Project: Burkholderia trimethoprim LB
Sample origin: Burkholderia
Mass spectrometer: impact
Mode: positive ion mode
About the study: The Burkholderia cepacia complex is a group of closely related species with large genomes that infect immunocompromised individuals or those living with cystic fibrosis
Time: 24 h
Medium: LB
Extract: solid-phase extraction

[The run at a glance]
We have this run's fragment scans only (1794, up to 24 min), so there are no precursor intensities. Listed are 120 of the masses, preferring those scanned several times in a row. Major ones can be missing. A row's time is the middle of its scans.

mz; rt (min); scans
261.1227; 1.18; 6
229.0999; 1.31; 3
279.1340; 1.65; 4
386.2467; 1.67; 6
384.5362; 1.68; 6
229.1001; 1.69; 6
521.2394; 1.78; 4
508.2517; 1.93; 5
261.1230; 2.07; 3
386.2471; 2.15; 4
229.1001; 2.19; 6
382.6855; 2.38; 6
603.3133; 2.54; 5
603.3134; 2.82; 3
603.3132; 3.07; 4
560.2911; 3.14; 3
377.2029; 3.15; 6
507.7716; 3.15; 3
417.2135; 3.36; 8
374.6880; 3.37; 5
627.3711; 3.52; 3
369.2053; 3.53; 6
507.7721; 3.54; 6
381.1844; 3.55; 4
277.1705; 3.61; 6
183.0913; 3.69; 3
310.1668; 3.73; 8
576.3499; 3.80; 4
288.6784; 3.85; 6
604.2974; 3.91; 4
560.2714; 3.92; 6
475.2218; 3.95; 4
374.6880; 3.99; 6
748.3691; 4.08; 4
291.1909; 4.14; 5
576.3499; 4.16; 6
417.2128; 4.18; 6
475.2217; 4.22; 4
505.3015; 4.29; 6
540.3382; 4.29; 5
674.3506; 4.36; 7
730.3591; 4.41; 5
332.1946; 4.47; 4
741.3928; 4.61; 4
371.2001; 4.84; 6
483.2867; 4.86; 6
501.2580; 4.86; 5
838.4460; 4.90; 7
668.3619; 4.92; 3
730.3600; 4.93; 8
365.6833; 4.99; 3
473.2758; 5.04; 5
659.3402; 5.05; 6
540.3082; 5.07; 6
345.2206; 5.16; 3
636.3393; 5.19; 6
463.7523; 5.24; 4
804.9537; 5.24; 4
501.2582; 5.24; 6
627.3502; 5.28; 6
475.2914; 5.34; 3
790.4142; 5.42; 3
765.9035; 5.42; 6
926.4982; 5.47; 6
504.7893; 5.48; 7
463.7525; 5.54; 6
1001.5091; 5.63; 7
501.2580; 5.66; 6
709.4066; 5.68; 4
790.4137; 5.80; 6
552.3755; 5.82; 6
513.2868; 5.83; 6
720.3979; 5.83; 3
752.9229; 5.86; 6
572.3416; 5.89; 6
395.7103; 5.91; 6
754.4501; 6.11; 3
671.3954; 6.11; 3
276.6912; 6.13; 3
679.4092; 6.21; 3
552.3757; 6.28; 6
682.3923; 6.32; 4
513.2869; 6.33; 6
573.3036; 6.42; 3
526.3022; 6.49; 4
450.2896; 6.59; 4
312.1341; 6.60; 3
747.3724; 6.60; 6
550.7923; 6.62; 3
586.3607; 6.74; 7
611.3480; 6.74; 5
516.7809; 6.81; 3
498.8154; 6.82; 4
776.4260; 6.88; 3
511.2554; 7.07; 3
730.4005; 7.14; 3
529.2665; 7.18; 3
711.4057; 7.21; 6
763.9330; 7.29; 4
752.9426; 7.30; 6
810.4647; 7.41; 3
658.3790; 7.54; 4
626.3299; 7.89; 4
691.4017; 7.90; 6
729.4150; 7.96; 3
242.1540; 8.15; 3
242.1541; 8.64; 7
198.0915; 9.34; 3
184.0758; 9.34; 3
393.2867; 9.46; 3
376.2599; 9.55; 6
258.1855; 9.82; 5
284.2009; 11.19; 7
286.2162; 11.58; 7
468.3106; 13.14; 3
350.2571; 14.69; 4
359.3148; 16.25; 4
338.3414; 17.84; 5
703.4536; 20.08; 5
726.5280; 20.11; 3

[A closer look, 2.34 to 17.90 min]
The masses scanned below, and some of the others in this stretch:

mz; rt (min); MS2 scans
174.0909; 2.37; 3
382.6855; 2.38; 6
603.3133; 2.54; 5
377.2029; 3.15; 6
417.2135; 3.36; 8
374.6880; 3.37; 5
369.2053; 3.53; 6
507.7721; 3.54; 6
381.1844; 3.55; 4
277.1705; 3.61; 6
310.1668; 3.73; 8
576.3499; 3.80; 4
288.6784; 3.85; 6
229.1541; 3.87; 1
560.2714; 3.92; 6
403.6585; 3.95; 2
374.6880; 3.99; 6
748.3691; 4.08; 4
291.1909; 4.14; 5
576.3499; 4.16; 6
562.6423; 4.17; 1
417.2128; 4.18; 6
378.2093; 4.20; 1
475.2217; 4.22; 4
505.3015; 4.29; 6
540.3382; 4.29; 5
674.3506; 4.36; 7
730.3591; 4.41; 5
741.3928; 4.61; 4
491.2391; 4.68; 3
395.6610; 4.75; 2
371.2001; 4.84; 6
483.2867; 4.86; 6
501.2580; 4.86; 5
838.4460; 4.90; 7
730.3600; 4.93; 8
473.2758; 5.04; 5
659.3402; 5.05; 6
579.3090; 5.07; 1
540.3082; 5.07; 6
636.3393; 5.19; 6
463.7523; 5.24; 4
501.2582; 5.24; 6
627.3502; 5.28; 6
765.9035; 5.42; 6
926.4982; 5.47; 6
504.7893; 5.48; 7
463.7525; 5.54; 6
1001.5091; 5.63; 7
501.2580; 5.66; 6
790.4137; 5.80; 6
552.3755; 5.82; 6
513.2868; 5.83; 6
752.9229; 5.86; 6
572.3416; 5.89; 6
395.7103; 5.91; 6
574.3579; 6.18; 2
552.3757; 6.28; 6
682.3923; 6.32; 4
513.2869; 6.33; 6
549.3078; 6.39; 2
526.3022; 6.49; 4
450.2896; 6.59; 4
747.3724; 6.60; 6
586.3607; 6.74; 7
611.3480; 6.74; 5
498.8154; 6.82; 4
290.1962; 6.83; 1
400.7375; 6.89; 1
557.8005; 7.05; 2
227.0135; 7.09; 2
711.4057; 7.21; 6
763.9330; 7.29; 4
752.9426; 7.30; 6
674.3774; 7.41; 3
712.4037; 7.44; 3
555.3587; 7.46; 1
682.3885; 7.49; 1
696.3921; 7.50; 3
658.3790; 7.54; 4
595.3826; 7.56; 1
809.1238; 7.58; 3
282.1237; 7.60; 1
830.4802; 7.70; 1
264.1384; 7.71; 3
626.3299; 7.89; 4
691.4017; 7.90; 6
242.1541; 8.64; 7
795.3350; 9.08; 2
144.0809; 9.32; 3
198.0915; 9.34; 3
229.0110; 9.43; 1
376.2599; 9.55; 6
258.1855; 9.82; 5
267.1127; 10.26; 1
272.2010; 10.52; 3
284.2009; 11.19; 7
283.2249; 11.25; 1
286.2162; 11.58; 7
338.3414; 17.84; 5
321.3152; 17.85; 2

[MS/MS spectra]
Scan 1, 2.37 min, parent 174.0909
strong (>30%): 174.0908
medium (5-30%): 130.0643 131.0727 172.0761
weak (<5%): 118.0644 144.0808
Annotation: C11H12NO+; most likely C11H11NO as [M+H]+. No structure assigned. Confidence 0.78.
Assigned peaks: m/z 174.0908 C11H12NO+ precursor; m/z 144.0808 C10H10N+ (loss of CH2O); m/z 131.0727 C9H9N+•; m/z 130.0643 C9H8N+ (loss of C2H4O); m/z 118.0644 C8H8N+ (loss of C3H4O)

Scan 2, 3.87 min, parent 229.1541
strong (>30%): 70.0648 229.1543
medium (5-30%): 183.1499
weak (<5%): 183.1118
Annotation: Ion formula C11H21N2O3+; adduct and structure open. May be an in-source fragment. Confidence 0.99.
Assigned peaks: m/z 229.1543 C11H21N2O3+ precursor; m/z 183.1118 C9H15N2O2+ (loss of C2H6O); m/z 70.0648 C4H8N+

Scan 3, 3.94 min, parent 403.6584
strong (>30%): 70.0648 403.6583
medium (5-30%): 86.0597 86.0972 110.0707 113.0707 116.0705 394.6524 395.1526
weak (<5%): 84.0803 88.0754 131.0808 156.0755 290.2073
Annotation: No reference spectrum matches. Formula: undetermined. Small ions: 131.0808 C5H11N2O2+, 116.0705 C5H10NO2+, 113.0707 C5H9N2O+, 88.0754 C4H10NO+, 86.0972 C5H12N+, 86.0597 C4H8NO+, 84.0803 C5H10N+, 70.0648 C4H8N+.

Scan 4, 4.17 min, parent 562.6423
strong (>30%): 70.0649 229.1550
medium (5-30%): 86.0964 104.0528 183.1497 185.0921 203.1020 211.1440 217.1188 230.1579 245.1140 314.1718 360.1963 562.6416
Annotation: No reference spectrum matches. Formula: undetermined. Small ions: 86.0964 C5H12N+, 70.0649 C4H8N+.

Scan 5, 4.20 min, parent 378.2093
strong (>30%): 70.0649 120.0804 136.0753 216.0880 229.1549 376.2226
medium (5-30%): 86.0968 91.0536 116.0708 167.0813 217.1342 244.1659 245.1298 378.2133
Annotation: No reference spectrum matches. Formula: undetermined. Small ions: 120.0804 C8H10N+, 116.0708 C5H10NO2+, 91.0536 C7H7+, 86.0968 C5H12N+, 70.0649 C4H8N+.

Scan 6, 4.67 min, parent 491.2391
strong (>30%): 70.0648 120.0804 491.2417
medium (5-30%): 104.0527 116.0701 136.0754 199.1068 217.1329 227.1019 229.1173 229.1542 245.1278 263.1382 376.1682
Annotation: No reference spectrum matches. Formula: undetermined. Small ions: 120.0804 C8H10N+, 116.0701 C5H10NO2+, 70.0648 C4H8N+.

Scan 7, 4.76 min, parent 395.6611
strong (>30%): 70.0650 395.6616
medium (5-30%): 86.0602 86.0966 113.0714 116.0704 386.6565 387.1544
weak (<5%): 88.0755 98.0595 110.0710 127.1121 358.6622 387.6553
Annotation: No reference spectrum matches. Formula: undetermined. Small ions: 127.1121 C8H15O+, 116.0704 C5H10NO2+, 113.0714 C5H9N2O+, 88.0755 C4H10NO+, 86.0966 C5H12N+, 86.0602 C4H8NO+, 70.0650 C4H8N+.

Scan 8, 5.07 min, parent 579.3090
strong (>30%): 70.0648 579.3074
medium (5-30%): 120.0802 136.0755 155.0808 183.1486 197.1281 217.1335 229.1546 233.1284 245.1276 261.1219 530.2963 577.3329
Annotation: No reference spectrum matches. Formula: undetermined. Small ions: 120.0802 C8H10N+, 70.0648 C4H8N+.

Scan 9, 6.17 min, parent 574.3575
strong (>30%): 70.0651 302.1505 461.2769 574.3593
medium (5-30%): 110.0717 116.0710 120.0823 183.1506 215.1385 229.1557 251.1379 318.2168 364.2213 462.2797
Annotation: C28H49N5NaO6+; most likely C28H49N5O6 as [M+Na]+. No structure assigned. Confidence 0.95.
Assigned peaks: m/z 574.3593 C28H49N5NaO6+ precursor; m/z 215.1385 C10H19N2O3+; m/z 116.0710 C5H10NO2+; m/z 110.0717 C5H8N3+; m/z 70.0651 C4H8N+
Candidates for C28H49N5O6 [M+Na]+, with the chance of each: CCC(C)C(N)C(=O)N1CCCC1C(=O)NC(C(=O)N1CCCC1C(=O)NC(C(=O)O)C(C)CC)C(C)CC (in silico) 0.09; CC(C)CC(N)C(=O)N1CCCC1C(=O)NC(CC(C)C)C(=O)N1CCCC1C(=O)NC(CC(C)C)C(=O)O 0.05; none of these 0.86

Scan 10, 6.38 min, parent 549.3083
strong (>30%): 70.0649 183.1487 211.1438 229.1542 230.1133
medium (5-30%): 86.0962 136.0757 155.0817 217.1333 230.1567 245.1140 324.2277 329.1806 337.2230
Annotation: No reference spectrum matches. Formula: undetermined. Small ions: 86.0962 C5H12N+, 70.0649 C4H8N+.

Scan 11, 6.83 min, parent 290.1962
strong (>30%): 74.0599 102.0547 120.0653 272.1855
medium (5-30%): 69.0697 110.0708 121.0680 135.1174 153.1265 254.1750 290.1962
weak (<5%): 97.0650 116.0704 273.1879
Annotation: C14H28NO5+; most likely C14H27NO5 as [M+H]+. No structure assigned. Confidence 0.99. Class: Carboxylic acids and derivatives.
Assigned peaks: m/z 290.1962 C14H28NO5+ precursor; m/z 272.1855 C14H26NO4+ (loss of H2O); m/z 254.1750 C14H24NO3+ (loss of 2 H2O); m/z 153.1265 C10H17O+; m/z 135.1174 C10H15+; m/z 120.0653 C4H10NO3+; m/z 116.0704 C5H10NO2+; m/z 102.0547 C4H8NO2+; m/z 97.0650 C6H9O+; m/z 74.0599 C3H8NO+; m/z 69.0697 C5H9+
Candidates for C14H27NO5 [M+H]+, with the chance of each: 3-hydroxydecanoyl homoserine, CCCCCCCC(O)CC(=O)NC(CCO)C(=O)O (in silico) 0.12; none of these 0.88

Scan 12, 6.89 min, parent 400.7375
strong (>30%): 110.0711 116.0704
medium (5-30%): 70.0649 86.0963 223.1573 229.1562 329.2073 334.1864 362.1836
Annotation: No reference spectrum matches. Formula: undetermined. Small ions: 116.0704 C5H10NO2+, 86.0963 C5H12N+, 70.0649 C4H8N+.

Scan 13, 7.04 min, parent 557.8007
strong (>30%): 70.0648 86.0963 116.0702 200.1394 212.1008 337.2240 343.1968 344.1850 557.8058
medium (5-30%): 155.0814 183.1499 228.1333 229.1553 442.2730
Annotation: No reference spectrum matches. Formula: undetermined. Small ions: 116.0702 C5H10NO2+, 86.0963 C5H12N+, 70.0648 C4H8N+.

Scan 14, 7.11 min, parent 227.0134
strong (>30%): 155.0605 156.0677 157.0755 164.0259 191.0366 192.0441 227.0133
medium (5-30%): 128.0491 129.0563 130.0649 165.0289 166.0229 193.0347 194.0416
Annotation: C10H9Cl2N2+; most likely C10H8Cl2N2 as [M+H]+. No structure assigned. Confidence 0.99.
Assigned peaks: m/z 227.0133 C10H9Cl2N2+ precursor; m/z 192.0441 C10H9ClN2+•; m/z 191.0366 C10H8ClN2+ (loss of HCl); m/z 164.0259 C9H7ClN+ (loss of CH2ClN); m/z 157.0755 C10H9N2+ (loss of Cl2); m/z 130.0649 C9H8N+ (loss of CHCl2N); m/z 128.0491 C9H6N+ (loss of CH3Cl2N)
Candidates for C10H8Cl2N2 [M+H]+, with the chance of each: aminopyrrolnitrin, Nc1c(Cl)cccc1-c1c[nH]cc1Cl 0.44; none of these 0.56

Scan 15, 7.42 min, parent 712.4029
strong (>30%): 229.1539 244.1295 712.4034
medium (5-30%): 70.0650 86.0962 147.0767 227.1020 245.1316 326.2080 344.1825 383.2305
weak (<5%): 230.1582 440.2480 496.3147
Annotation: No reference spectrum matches. Formula: undetermined. Small ions: 86.0962 C5H12N+, 70.0650 C4H8N+.

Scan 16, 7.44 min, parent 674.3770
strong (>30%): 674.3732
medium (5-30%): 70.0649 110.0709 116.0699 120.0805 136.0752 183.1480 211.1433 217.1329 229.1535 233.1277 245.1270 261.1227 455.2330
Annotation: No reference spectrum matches. Formula: undetermined. Small ions: 120.0805 C8H10N+, 116.0699 C5H10NO2+, 70.0649 C4H8N+.

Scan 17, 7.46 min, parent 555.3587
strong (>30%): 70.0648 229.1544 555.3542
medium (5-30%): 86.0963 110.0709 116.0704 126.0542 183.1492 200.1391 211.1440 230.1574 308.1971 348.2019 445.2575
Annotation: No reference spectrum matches. Formula: undetermined. Small ions: 116.0704 C5H10NO2+, 86.0963 C5H12N+, 70.0648 C4H8N+.

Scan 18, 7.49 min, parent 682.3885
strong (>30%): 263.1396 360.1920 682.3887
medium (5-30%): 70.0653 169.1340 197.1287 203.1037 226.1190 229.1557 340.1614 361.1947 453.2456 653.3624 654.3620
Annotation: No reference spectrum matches. Formula: undetermined. Small ions: 169.1340 C9H17N2O+, 70.0653 C4H8N+.

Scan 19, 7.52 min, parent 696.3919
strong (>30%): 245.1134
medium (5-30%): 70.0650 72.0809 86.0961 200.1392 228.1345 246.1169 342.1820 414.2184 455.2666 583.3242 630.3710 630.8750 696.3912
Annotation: Best ion formula, uncertain: C32H54N7O10+. A better scan would help confirm this. Confidence 0.67.
Assigned peaks: m/z 696.3912 C32H54N7O10+ precursor; m/z 630.3710 C29H52N5O10+ (loss of C3H2N2); m/z 414.2184 C14H32N5O9+; m/z 342.1820 C19H24N3O3+; m/z 228.1345 C10H18N3O3+; m/z 200.1392 C9H18N3O2+; m/z 86.0961 C5H12N+; m/z 72.0809 C4H10N+; m/z 70.0650 C4H8N+

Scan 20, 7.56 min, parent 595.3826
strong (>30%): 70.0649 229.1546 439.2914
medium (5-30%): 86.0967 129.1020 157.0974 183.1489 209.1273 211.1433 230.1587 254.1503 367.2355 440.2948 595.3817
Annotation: C29H51N6O7+; most likely C29H50N6O7 as [M+H]+. No structure assigned. Confidence 0.97.
Assigned peaks: m/z 595.3817 C29H51N6O7+ precursor; m/z 439.2914 C22H39N4O5+; m/z 367.2355 C18H31N4O4+; m/z 254.1503 C12H20N3O3+; m/z 229.1546 C11H21N2O3+; m/z 211.1433 C11H19N2O2+; m/z 209.1273 C11H17N2O2+; m/z 157.0974 C7H13N2O2+; m/z 129.1020 C6H13N2O+; m/z 86.0967 C5H12N+; m/z 70.0649 C4H8N+

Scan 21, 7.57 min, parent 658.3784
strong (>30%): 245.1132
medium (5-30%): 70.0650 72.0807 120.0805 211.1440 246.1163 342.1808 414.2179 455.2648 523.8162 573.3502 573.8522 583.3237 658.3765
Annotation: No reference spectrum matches. Formula: undetermined. Small ions: 120.0805 C8H10N+, 72.0807 C4H10N+, 70.0650 C4H8N+.

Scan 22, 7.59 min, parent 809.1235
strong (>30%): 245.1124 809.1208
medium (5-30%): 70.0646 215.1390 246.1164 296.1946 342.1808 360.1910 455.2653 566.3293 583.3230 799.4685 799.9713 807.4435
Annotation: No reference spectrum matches. Formula: undetermined. Small ions: 70.0646 C4H8N+.

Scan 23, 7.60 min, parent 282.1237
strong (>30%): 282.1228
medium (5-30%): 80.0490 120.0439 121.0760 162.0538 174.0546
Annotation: C16H16N3O2+; most likely C16H15N3O2 as [M+H]+. No structure assigned. Confidence 0.78.
Assigned peaks: m/z 282.1228 C16H16N3O2+ precursor; m/z 174.0546 C10H8NO2+; m/z 162.0538 C9H8NO2+; m/z 121.0760 C7H9N2+; m/z 120.0439 C7H6NO+; m/z 80.0490 C5H6N+

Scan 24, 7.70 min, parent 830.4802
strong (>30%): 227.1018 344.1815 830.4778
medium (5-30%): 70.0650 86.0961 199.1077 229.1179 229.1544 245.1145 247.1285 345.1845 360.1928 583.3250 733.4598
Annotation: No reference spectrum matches. Formula: undetermined. Small ions: 86.0961 C5H12N+, 70.0650 C4H8N+.

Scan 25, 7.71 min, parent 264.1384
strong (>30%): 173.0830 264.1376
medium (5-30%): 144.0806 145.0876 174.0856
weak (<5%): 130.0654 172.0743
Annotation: Best ion formula, uncertain: C18H18NO+. Confidence 0.54.
Assigned peaks: m/z 264.1376 C18H18NO+ precursor; m/z 173.0830 C11H11NO+•; m/z 144.0806 C10H10N+
Candidates for C18H17NO [M+H]+, with the chance of each: 3-methyl-2-(2-phenylethyl)-1H-quinolin-4-one, Cc1c(CCc2ccccc2)[nH]c2ccccc2c1=O 0.30; none of these 0.70

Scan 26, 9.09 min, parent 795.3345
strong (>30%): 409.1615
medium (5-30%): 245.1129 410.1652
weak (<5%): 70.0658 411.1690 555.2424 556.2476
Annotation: Best ion formula, uncertain: C44H52NaO12+. Another ion of the same compound would help confirm this. Confidence 0.65.
Assigned peaks: m/z 245.1129 C13H18NaO3+

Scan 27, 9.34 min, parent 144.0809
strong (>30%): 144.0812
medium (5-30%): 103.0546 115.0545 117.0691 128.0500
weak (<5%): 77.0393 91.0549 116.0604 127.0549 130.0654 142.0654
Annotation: Tentative: 2-Methylquinoline (C10H9N, [M+H]+), Cc1ccc2ccccc2n1, or a close isomer. Class: Quinolines and derivatives.
Assigned peaks: m/z 144.0812 C10H10N+ precursor; m/z 128.0500 C9H6N+ (loss of CH4); m/z 127.0549 C10H7+ (loss of NH3); m/z 117.0691 C9H9+ (loss of HCN); m/z 115.0545 C9H7+ (loss of CH3N); m/z 103.0546 C8H7+ (loss of C2H3N); m/z 91.0549 C7H7+ (loss of C3H3N); m/z 77.0393 C6H5+ (loss of C4H5N)

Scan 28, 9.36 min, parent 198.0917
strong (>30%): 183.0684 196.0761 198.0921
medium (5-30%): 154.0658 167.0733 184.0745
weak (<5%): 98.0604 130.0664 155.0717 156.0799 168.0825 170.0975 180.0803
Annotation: Ion formula C13H12NO+; adduct and structure open. Confidence 1.00.
Assigned peaks: m/z 198.0921 C13H12NO+ precursor; m/z 183.0684 C12H9NO+•; m/z 180.0803 C13H10N+ (loss of H2O); m/z 167.0733 C12H9N+•; m/z 156.0799 C11H10N+ (loss of C2H2O); m/z 154.0658 C11H8N+ (loss of C2H4O); m/z 98.0604 C5H8NO+

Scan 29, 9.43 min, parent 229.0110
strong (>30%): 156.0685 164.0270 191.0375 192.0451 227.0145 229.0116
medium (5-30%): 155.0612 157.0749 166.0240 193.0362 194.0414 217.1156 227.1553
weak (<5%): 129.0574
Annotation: Best ion formula, uncertain: C10H9Cl2N2+. The selected precursor is its M+2 isotope peak. Confidence 0.87.

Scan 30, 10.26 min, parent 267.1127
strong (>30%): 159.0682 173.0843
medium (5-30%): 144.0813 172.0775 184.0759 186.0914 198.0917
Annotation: Formula only (level 4): C16H14N2O2, [M+H]+.
Assigned peaks: m/z 198.0917 C13H12NO+ (loss of C3H3NO); m/z 186.0914 C12H12NO+ (loss of C4H3NO); m/z 184.0759 C12H10NO+ (loss of C4H5NO); m/z 173.0843 C11H11NO+•; m/z 159.0682 C10H9NO+•; m/z 144.0813 C10H10N+

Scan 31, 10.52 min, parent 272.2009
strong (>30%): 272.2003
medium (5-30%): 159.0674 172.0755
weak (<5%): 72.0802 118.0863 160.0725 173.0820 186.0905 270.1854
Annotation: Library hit: 2-Nonylquinolin-4(1h)-One; C18H25NO; [M+H]+; CCCCCCCCCc1cc(=O)c2ccccc2[nH]1. Regioisomers cannot be ruled out by MS2. Compound class: Organoheterocyclic compounds > Quinolines and derivatives.
Assigned peaks: m/z 272.2003 C18H26NO+ precursor; m/z 186.0905 C12H12NO+ (loss of C6H14); m/z 173.0820 C11H11NO+•; m/z 172.0755 C11H10NO+; m/z 159.0674 C10H9NO+•

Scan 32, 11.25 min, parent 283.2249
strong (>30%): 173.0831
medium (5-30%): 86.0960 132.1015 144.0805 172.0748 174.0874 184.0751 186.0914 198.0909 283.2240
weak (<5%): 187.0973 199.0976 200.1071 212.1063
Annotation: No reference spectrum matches. Formula: undetermined.

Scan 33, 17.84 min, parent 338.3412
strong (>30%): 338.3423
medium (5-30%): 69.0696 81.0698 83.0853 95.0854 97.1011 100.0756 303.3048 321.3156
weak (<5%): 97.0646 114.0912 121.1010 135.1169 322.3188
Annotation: C22H43NO, seen as [M+H]+: FA 22:1 amide. Double-bond position and branching are not determined. Belongs to fatty acid amide.
Assigned peaks: m/z 338.3423 C22H44NO+ precursor; m/z 321.3156 C22H41O+ (loss of NH3); m/z 303.3048 C22H39+ (loss of H2O + NH3); m/z 135.1169 C10H15+; m/z 121.1010 C9H13+; m/z 114.0912 C6H12NO+; m/z 100.0756 C5H10NO+; m/z 97.1011 C7H13+; m/z 97.0646 C6H9O+; m/z 95.0854 C7H11+; m/z 83.0853 C6H11+; m/z 81.0698 C6H9+

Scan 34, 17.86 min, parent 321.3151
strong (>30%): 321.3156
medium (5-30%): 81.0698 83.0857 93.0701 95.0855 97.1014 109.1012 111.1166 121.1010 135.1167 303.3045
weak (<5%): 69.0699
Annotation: Comes out with scan 33, and together they fit one molecule, C22H43NO, as [M+H]+ there and [M+H-NH3]+ here. The ion is then C22H41O+.
Assigned peaks: m/z 321.3156 C22H41O+ precursor; m/z 303.3045 C22H39+ (loss of H2O); m/z 135.1167 C10H15+; m/z 121.1010 C9H13+; m/z 111.1166 C8H15+; m/z 109.1012 C8H13+; m/z 97.1014 C7H13+; m/z 95.0855 C7H11+; m/z 93.0701 C7H9+; m/z 83.0857 C6H11+; m/z 81.0698 C6H9+; m/z 69.0699 C5H9+

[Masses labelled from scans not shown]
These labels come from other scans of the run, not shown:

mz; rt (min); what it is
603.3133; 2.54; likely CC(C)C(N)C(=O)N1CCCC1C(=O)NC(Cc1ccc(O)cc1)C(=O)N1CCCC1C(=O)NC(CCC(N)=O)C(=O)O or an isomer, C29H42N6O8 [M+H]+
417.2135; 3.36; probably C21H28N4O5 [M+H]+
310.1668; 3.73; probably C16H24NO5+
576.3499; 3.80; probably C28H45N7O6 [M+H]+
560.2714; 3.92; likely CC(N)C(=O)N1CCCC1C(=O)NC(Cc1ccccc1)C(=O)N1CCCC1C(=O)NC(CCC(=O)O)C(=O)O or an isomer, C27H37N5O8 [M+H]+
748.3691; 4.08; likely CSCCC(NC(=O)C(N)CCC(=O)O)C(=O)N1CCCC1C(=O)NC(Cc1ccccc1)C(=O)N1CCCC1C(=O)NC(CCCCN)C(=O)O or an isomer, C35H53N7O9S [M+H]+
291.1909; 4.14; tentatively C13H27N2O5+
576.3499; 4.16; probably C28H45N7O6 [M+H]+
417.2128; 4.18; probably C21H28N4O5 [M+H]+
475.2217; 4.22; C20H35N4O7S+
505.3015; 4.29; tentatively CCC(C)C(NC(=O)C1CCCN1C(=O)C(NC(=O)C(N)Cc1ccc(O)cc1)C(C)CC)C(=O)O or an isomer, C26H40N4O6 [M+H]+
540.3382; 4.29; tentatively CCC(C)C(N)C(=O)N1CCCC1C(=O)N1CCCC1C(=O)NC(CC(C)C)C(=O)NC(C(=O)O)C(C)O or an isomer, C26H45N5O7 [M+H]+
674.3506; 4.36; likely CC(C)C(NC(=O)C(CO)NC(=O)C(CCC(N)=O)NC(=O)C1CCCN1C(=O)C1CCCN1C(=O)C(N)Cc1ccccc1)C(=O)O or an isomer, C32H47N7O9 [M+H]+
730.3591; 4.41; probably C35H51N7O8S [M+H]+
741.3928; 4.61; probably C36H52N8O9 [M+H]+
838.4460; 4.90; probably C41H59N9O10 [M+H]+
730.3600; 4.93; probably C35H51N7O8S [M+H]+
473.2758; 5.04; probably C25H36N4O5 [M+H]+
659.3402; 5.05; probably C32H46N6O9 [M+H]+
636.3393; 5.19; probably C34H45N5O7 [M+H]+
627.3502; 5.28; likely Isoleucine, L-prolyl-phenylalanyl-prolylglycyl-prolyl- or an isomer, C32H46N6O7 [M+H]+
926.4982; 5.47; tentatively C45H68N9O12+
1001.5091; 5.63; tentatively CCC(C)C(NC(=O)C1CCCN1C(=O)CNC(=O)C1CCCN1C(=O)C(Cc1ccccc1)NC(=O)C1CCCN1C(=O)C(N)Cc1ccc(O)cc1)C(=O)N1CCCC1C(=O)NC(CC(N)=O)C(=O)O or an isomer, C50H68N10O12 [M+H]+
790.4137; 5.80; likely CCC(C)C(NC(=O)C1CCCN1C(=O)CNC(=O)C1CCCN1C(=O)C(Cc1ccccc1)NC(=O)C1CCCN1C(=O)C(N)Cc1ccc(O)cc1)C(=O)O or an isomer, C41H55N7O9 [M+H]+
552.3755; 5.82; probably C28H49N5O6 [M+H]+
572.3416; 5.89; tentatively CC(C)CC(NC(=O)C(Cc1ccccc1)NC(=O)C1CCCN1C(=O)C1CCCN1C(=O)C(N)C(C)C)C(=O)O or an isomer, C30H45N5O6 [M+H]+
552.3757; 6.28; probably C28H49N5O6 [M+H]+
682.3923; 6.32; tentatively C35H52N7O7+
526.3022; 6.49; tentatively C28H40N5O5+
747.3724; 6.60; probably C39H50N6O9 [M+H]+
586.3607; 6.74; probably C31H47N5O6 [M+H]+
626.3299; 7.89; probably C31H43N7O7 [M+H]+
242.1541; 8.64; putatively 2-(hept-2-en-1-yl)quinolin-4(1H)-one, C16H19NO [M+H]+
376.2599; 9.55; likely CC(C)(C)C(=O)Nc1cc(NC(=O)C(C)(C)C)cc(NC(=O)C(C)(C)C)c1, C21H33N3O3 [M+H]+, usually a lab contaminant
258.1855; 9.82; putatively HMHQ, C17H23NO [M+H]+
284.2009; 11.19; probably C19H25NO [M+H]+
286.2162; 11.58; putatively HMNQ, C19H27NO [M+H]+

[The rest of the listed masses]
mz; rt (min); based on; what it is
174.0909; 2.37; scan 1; probably C11H11NO [M+H]+
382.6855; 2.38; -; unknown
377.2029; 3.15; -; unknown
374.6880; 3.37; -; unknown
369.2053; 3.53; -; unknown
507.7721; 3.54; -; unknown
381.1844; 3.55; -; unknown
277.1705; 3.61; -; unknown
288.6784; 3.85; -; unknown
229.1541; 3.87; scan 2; C11H21N2O3+
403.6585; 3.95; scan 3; unknown
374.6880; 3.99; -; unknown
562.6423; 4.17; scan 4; unknown
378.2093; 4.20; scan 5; unknown
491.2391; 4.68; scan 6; unknown
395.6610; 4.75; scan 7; unknown
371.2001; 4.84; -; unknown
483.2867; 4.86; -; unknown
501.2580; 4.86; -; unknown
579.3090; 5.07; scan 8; unknown
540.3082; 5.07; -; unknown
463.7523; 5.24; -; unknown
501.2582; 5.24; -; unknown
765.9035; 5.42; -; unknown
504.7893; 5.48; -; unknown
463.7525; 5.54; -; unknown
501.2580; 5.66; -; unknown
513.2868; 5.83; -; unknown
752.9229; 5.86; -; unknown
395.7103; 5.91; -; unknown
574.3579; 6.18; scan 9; probably C28H49N5O6 [M+Na]+
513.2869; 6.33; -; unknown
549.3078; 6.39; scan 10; unknown
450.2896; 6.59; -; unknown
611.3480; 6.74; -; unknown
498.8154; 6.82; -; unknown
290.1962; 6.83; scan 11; probably C14H27NO5 [M+H]+
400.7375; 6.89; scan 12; unknown
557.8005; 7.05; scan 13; unknown
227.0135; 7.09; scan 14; probably C10H8Cl2N2 [M+H]+
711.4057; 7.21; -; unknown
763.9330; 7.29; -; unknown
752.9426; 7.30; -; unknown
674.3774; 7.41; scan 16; unknown
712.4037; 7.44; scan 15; unknown
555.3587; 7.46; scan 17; unknown
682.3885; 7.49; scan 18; unknown
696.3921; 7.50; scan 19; tentatively C32H54N7O10+
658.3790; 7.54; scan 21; unknown
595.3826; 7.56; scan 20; probably C29H50N6O7 [M+H]+
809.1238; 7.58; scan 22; unknown
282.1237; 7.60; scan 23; probably C16H15N3O2 [M+H]+
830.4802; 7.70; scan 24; unknown
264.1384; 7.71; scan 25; tentatively C18H18NO+
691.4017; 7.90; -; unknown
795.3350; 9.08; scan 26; tentatively C44H52NaO12+
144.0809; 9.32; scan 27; tentatively 2-Methylquinoline or an isomer, C10H9N [M+H]+
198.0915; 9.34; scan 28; C13H12NO+
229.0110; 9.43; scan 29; perhaps an isotope peak of C10H9Cl2N2+
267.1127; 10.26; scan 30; probably C16H14N2O2 [M+H]+
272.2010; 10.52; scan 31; putatively 2-Nonylquinolin-4(1h)-One, C18H25NO [M+H]+
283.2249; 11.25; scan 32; unknown
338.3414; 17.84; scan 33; putatively FA 22:1 amide, C22H43NO [M+H]+, usually a lab contaminant
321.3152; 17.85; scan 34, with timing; probably [M+H-NH3]+ of the molecule that gives 338.3414 (putatively FA 22:1 amide), usually a lab contaminant

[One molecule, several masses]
- At 17.84 min, 2 masses probably come from one molecule, putatively FA 22:1 amide (C22H43NO), usually a lab contaminant: 338.3414 [M+H]+ and 321.3152 [M+H-NH3]+.